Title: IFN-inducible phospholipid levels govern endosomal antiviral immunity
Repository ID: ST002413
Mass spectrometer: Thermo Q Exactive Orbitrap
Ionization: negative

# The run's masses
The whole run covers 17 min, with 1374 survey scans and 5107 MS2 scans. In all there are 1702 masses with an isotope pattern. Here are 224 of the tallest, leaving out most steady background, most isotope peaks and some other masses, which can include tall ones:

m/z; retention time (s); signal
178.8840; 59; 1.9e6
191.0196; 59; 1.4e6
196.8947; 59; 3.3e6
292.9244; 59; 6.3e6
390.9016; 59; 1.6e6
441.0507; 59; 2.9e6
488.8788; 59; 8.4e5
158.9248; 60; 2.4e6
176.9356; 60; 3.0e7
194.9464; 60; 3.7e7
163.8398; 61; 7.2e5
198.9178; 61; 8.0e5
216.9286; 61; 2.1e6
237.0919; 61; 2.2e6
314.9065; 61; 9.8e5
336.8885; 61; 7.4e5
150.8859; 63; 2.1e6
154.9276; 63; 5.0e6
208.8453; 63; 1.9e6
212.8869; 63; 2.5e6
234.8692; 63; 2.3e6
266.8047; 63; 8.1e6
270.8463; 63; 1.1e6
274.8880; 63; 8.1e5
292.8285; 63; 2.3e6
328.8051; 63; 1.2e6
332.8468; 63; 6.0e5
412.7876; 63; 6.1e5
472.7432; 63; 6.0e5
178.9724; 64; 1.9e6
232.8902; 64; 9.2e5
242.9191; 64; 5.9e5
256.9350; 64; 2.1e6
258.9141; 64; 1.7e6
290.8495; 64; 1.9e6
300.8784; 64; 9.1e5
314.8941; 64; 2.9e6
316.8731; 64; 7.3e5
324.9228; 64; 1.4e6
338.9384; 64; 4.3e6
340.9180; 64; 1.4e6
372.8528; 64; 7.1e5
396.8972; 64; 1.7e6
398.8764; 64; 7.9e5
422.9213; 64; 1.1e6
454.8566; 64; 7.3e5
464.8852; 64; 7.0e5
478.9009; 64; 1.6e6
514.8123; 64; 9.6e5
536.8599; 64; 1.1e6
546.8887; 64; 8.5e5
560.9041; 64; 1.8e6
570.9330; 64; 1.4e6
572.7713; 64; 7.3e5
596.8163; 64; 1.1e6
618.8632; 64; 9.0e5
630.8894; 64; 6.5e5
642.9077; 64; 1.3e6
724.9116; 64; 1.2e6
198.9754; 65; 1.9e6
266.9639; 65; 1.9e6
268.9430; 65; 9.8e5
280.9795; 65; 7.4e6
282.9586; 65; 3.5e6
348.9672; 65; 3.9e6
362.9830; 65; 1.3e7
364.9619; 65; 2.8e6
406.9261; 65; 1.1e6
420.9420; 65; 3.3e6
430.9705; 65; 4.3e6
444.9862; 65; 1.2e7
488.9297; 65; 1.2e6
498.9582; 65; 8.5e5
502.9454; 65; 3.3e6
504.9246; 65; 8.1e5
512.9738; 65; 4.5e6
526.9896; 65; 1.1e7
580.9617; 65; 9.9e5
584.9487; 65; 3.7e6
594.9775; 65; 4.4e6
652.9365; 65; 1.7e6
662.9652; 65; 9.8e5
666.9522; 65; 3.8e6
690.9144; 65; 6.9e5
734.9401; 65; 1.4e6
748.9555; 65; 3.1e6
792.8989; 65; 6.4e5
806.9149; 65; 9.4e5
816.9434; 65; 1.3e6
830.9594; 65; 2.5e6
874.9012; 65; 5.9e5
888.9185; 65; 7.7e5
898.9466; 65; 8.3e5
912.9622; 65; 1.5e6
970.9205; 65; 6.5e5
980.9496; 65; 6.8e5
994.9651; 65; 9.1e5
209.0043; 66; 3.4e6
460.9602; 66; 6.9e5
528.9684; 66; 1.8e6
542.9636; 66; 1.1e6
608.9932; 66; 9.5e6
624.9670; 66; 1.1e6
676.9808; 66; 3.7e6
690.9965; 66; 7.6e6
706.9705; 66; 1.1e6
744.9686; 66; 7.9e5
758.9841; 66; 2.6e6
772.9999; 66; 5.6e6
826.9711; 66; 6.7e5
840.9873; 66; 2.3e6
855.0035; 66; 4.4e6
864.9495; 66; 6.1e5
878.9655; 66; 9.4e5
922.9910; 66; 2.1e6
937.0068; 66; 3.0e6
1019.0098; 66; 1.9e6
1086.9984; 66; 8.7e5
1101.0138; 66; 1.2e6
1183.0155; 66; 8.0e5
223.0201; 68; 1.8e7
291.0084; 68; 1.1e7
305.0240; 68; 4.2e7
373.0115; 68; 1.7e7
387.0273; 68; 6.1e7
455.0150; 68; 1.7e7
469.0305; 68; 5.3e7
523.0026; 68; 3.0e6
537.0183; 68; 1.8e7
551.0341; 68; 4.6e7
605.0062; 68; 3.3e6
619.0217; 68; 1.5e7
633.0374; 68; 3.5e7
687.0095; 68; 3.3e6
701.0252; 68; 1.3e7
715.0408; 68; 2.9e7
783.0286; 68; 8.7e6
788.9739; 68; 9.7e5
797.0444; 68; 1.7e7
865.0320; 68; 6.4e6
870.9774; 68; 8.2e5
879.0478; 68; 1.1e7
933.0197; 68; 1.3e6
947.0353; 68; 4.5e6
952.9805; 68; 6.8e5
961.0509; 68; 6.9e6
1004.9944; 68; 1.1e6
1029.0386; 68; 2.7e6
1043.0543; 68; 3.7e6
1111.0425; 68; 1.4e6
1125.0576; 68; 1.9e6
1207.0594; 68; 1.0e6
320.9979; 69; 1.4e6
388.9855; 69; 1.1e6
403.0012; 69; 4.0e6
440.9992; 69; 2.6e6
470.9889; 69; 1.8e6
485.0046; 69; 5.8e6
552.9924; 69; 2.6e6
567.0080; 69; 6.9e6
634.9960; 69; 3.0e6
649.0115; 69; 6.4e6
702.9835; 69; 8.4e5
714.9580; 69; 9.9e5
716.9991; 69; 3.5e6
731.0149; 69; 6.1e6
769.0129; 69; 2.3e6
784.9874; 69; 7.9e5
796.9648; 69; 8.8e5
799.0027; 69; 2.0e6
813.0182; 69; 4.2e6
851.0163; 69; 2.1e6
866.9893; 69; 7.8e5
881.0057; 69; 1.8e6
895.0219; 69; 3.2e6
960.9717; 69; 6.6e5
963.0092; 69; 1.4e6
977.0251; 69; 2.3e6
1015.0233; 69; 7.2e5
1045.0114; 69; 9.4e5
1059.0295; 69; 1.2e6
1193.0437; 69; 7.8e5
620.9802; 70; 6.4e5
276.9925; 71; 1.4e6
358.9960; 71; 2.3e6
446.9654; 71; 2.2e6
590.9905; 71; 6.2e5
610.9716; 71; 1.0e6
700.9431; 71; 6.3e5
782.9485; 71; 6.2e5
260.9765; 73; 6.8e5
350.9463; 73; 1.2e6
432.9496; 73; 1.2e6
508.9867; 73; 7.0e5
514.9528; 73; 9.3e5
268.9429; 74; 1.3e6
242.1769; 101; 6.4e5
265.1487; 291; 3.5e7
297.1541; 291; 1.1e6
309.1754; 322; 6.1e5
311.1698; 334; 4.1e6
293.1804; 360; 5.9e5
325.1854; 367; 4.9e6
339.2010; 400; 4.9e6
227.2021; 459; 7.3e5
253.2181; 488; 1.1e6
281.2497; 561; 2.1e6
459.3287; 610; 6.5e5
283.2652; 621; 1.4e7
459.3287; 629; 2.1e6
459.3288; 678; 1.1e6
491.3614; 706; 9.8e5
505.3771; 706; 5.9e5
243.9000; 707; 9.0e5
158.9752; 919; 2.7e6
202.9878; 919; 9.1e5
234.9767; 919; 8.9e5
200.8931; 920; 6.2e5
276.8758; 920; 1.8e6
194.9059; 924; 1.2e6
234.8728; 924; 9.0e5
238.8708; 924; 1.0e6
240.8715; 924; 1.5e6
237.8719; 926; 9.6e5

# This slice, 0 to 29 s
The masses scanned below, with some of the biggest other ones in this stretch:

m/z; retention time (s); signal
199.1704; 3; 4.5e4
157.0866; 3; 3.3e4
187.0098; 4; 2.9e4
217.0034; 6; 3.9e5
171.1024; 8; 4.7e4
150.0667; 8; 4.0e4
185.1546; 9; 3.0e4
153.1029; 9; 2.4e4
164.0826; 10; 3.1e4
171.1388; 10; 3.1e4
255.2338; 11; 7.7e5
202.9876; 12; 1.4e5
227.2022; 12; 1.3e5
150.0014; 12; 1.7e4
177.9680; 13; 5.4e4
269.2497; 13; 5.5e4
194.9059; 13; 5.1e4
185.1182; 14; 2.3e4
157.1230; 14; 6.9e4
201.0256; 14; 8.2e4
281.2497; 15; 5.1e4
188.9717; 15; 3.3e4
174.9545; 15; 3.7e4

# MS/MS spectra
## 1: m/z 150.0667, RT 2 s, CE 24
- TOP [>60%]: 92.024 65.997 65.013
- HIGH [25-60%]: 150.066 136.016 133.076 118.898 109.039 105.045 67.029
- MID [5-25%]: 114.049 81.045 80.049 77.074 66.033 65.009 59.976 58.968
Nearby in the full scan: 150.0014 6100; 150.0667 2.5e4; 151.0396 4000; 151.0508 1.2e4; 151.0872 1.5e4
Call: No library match. No formula scored well. Neutral losses: CH3NO to 105.045.

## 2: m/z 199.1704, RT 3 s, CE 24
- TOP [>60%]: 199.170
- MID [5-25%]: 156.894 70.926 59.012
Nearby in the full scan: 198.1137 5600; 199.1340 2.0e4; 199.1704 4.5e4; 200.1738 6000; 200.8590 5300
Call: Tentative composition C12H23O2-.

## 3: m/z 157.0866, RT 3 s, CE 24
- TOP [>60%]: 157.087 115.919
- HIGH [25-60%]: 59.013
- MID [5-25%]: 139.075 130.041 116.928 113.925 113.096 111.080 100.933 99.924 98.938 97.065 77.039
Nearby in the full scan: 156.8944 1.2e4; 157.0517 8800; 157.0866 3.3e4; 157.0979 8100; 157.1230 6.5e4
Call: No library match. No formula scored well. The spectrum may be mixed.

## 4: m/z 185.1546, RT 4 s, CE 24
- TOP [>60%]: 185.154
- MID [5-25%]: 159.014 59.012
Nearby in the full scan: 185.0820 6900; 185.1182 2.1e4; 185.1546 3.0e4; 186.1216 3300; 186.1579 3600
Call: Tentative composition C11H21O2-. A better scan would help confirm this. The spectrum may be mixed.

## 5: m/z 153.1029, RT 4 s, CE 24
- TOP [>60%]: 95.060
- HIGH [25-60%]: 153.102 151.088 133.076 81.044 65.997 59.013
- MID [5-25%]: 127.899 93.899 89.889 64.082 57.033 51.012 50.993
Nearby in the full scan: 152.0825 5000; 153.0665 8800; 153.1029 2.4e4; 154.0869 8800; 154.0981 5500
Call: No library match. No formula scored well.

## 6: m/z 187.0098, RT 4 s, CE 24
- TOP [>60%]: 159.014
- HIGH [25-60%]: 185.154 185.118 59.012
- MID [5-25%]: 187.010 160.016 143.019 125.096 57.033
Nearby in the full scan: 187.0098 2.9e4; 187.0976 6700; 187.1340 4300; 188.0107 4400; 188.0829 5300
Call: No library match. No formula scored well. Neutral losses: CO to 159.014, CO2 to 143.019.

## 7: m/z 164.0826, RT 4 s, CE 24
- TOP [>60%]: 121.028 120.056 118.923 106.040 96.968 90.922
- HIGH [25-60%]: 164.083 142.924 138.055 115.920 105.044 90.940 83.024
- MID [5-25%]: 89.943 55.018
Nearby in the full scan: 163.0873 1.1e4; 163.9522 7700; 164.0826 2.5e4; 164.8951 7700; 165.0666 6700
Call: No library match. No formula scored well.

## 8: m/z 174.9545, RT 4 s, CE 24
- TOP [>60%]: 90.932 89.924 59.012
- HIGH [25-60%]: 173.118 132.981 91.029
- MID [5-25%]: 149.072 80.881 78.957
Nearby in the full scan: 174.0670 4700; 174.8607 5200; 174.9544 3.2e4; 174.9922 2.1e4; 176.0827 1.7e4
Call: Reads as inorganic or metal-containing ion. A better scan would help confirm this. Confidence 0.78. The spectrum may be mixed.

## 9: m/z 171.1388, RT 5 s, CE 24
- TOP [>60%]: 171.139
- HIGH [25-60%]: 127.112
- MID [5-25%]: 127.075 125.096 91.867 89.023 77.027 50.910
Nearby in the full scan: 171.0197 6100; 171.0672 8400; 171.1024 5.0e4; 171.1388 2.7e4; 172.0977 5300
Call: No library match. No formula scored well. Neutral losses: C2H6O to 125.096. The spectrum may be mixed.

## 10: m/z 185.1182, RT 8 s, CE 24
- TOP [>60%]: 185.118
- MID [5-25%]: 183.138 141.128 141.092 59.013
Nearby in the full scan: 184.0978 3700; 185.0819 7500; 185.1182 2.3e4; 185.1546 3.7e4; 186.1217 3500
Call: Tentative composition C10H17O3-. A better scan would help confirm this. Confidence 0.88. The spectrum may be mixed.
Peak formulas, by exact mass: 59.013 C2H3O2- | 141.092 C8H13O2- (loss of C2H4O) | 141.128 C9H17O- (loss of CO2) | 185.118 C10H17O3- precursor
Candidates for C10H18O3 [M-H]-, with the chance of each: 2-Oxodecanoic acid, CCCCCCCCC(=O)C(=O)O, p=0.07 | 3,3,4-trimethyl-2-oxoheptanoic acid, CCCC(C)C(C)(C)C(=O)C(=O)O, p=0.04 | CC(O)C=CC(CC(=O)O)C(C)C (in silico), p=0.04 | none of these, p=0.85

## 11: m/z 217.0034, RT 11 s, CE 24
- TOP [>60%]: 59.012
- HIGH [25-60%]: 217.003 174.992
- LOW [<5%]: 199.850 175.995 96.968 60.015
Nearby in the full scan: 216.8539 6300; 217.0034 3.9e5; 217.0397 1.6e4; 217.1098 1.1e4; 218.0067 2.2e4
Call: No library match. Ranked ion formulas (unconfirmed): C4H11O6P2-, score 0.53; C5H5N4O4S-, score 0.42. If right, neutral C4H12O6P2, [M-H]-. Under C4H11O6P2-: assigned ions: 174.992 C2H9O5P2-, 59.012 C2H3O2-. Neutral losses: C2H2O to 174.992.

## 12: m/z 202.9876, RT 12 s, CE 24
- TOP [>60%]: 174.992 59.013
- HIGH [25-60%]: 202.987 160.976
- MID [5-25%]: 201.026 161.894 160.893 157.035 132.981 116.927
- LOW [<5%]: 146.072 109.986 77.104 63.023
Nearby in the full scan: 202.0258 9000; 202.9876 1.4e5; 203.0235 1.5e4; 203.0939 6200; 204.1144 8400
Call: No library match. No formula scored well. Neutral losses: CO to 174.992, C2H2O to 160.976.

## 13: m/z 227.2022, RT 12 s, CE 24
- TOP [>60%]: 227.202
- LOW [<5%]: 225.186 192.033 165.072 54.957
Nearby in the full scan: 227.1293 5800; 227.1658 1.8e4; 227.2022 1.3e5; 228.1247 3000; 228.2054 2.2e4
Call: Tentative composition C14H27O2-.

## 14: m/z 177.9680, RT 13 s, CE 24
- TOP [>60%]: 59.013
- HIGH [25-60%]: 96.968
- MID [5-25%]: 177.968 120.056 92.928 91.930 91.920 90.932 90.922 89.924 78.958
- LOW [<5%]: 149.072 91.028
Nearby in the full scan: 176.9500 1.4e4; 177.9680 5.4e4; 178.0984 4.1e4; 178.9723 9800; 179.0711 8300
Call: Reads as inorganic or metal-containing ion. Confidence 0.80.

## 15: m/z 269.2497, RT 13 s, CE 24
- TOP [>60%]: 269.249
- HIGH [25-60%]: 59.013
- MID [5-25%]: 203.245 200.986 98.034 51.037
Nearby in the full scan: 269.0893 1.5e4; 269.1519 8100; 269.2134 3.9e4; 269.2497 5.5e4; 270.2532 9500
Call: C17H33O2-; most likely C17H34O2 as [M-H]-. No structure assigned. A better scan would help confirm this. Confidence 0.89. The spectrum may be mixed.
Peak formulas, by exact mass: 59.013 C2H3O2- | 269.249 C17H33O2- precursor
Candidates for C17H34O2 [M-H]-, with the chance of each: 17-hydroxyheptadecanal, O=CCCCCCCCCCCCCCCCCO, p=0.12 | heptadec-4-ene-1,2-diol, CCCCCCCCCCCCC=CCC(O)CO, p=0.07 | 17-hydroxyheptadecan-2-one, CC(=O)CCCCCCCCCCCCCCCO, p=0.03 | none of these, p=0.78

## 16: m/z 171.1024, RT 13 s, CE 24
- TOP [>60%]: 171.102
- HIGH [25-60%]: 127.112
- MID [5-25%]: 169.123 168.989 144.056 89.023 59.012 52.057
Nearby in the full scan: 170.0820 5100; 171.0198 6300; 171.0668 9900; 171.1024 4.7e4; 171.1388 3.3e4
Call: Tentative composition C9H15O3-. A better scan would help confirm this. Confidence 0.89. The spectrum may be mixed.
Peak formulas, by exact mass: 59.012 C2H3O2- | 89.023 C3H5O3- (loss of C6H10) | 127.112 C8H15O- (loss of CO2) | 171.102 C9H15O3- precursor

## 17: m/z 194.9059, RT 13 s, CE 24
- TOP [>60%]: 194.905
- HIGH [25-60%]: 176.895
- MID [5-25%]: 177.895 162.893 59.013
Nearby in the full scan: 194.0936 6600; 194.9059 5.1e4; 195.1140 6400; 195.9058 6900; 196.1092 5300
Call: Reads as inorganic or metal-containing ion. Confidence 0.65.

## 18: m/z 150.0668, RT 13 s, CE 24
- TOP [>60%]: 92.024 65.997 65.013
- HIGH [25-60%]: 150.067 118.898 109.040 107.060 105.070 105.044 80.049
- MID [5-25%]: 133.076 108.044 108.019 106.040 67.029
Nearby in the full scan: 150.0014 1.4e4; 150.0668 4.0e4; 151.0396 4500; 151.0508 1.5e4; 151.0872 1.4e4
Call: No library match. Ranked ion formulas (unconfirmed): C7H8N3O-, score 0.84. If right, neutral C7H9N3O, [M-H]-. Under C7H8N3O-: fragments: 109.040 C5H5N2O-, 108.044 C6H6NO-, 108.019 C4H2N3O-, 106.040 C5H4N3-, 92.024 C4H2N3-, 80.049 C5H6N-, 67.029 C3H3N2-, 65.997 C3NO-, 65.013 C3HN2-. Neutral losses: C3H6 to 108.019, HNCO to 107.060.

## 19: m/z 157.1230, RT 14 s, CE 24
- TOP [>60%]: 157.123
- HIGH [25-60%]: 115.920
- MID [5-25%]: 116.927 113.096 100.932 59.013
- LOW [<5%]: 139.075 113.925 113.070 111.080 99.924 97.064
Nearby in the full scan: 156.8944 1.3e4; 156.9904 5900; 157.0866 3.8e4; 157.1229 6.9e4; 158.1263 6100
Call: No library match. No formula scored well. The spectrum may be mixed.

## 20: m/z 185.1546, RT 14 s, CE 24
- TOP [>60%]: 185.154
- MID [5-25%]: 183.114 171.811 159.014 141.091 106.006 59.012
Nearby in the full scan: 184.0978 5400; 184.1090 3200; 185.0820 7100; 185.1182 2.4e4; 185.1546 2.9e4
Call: Tentative composition C11H21O2-. A better scan would help confirm this. The spectrum may be mixed.

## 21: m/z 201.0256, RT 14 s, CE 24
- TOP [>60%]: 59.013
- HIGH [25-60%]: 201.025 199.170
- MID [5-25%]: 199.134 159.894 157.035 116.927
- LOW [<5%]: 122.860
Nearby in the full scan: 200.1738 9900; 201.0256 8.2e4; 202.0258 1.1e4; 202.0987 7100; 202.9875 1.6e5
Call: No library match. No formula scored well. Neutral losses: CO2 to 157.035.

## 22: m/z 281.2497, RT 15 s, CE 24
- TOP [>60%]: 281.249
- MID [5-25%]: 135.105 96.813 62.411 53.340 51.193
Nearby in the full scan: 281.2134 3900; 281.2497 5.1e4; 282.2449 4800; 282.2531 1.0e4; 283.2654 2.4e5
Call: Tentative composition C18H33O2-. A better scan would help confirm this.

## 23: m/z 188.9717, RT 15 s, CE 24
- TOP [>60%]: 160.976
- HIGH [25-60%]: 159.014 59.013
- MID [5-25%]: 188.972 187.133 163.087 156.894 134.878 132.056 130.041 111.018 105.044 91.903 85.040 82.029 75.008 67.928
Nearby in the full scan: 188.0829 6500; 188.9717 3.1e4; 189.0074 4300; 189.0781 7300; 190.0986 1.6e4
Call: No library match. No formula scored well. Neutral losses: CO to 160.976.

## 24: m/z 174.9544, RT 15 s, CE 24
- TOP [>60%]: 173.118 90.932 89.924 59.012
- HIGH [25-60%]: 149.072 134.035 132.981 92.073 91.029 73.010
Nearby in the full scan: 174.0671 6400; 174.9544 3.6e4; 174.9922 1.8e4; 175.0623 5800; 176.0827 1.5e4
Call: Reads as inorganic or metal-containing ion. A better scan would help confirm this. Confidence 0.78. The spectrum may be mixed.

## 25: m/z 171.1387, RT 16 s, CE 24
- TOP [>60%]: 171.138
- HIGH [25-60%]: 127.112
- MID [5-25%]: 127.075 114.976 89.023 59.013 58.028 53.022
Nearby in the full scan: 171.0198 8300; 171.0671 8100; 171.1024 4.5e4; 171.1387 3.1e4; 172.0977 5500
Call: Tentative composition C10H19O2-. A better scan would help confirm this. Confidence 0.69. The spectrum may be mixed.
Peak formulas, by exact mass: 59.013 C2H3O2- | 127.112 C8H15O- (loss of C2H4O) | 171.138 C10H19O2- precursor

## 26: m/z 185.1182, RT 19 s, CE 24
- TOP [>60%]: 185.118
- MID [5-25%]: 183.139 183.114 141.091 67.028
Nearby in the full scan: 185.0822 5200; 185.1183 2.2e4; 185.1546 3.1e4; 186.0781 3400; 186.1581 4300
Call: Tentative composition C10H17O3-. The spectrum may be mixed.

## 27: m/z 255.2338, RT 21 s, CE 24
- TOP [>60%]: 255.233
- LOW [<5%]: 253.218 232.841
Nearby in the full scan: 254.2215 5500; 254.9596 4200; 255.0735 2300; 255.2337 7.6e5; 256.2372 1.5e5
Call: The ion is C16H31O2-. A better scan would help confirm this.

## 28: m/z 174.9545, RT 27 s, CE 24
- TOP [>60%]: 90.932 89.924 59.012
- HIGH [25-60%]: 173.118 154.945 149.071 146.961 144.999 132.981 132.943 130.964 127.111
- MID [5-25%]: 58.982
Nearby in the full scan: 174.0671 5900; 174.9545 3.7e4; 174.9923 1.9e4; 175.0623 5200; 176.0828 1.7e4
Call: Reads as inorganic or metal-containing ion. Confidence 0.80. The spectrum may be mixed.

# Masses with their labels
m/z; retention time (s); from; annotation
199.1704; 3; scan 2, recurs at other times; tentatively C12H23O2- (perhaps background, or a peak's tail)
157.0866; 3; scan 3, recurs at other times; unknown (perhaps background, or a peak's tail)
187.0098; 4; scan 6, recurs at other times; unknown (perhaps background, or a peak's tail)
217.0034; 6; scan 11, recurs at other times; unknown (perhaps background, or a peak's tail)
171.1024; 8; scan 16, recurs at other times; tentatively C9H15O3- (the spectrum may be mixed) (perhaps background, or a peak's tail)
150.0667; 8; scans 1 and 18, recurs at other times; unknown (perhaps background, or a peak's tail)
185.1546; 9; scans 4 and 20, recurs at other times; tentatively C11H21O2- (the spectrum may be mixed) (perhaps background, or a peak's tail)
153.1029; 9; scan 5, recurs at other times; unknown (perhaps background, or a peak's tail)
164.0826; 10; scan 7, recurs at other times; unknown (perhaps background, or a peak's tail)
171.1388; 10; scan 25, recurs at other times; tentatively C10H19O2- (the spectrum may be mixed) (perhaps background, or a peak's tail)
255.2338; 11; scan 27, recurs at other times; probably C16H31O2- (perhaps background, or a peak's tail)
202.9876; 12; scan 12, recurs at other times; unknown (perhaps background, or a peak's tail)
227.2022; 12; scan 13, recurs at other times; tentatively C14H27O2- (perhaps background, or a peak's tail)
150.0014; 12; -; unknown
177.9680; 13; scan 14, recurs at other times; probably an inorganic or metal-containing ion (perhaps background, or a peak's tail)
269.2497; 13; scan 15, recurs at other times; probably C17H34O2 [M-H]- (the spectrum may be mixed) (perhaps background, or a peak's tail)
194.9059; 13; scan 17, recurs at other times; probably an inorganic or metal-containing ion (perhaps background, or a peak's tail)
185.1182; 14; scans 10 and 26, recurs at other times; tentatively C10H17O3- (the spectrum may be mixed) (perhaps background, or a peak's tail)
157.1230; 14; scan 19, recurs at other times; unknown (perhaps background, or a peak's tail)
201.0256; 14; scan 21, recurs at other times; unknown (perhaps background, or a peak's tail)
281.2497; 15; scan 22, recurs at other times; tentatively C18H33O2- (perhaps background, or a peak's tail)
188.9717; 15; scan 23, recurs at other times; unknown (perhaps background, or a peak's tail)
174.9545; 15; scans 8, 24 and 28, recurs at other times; probably an inorganic or metal-containing ion (perhaps background, or a peak's tail)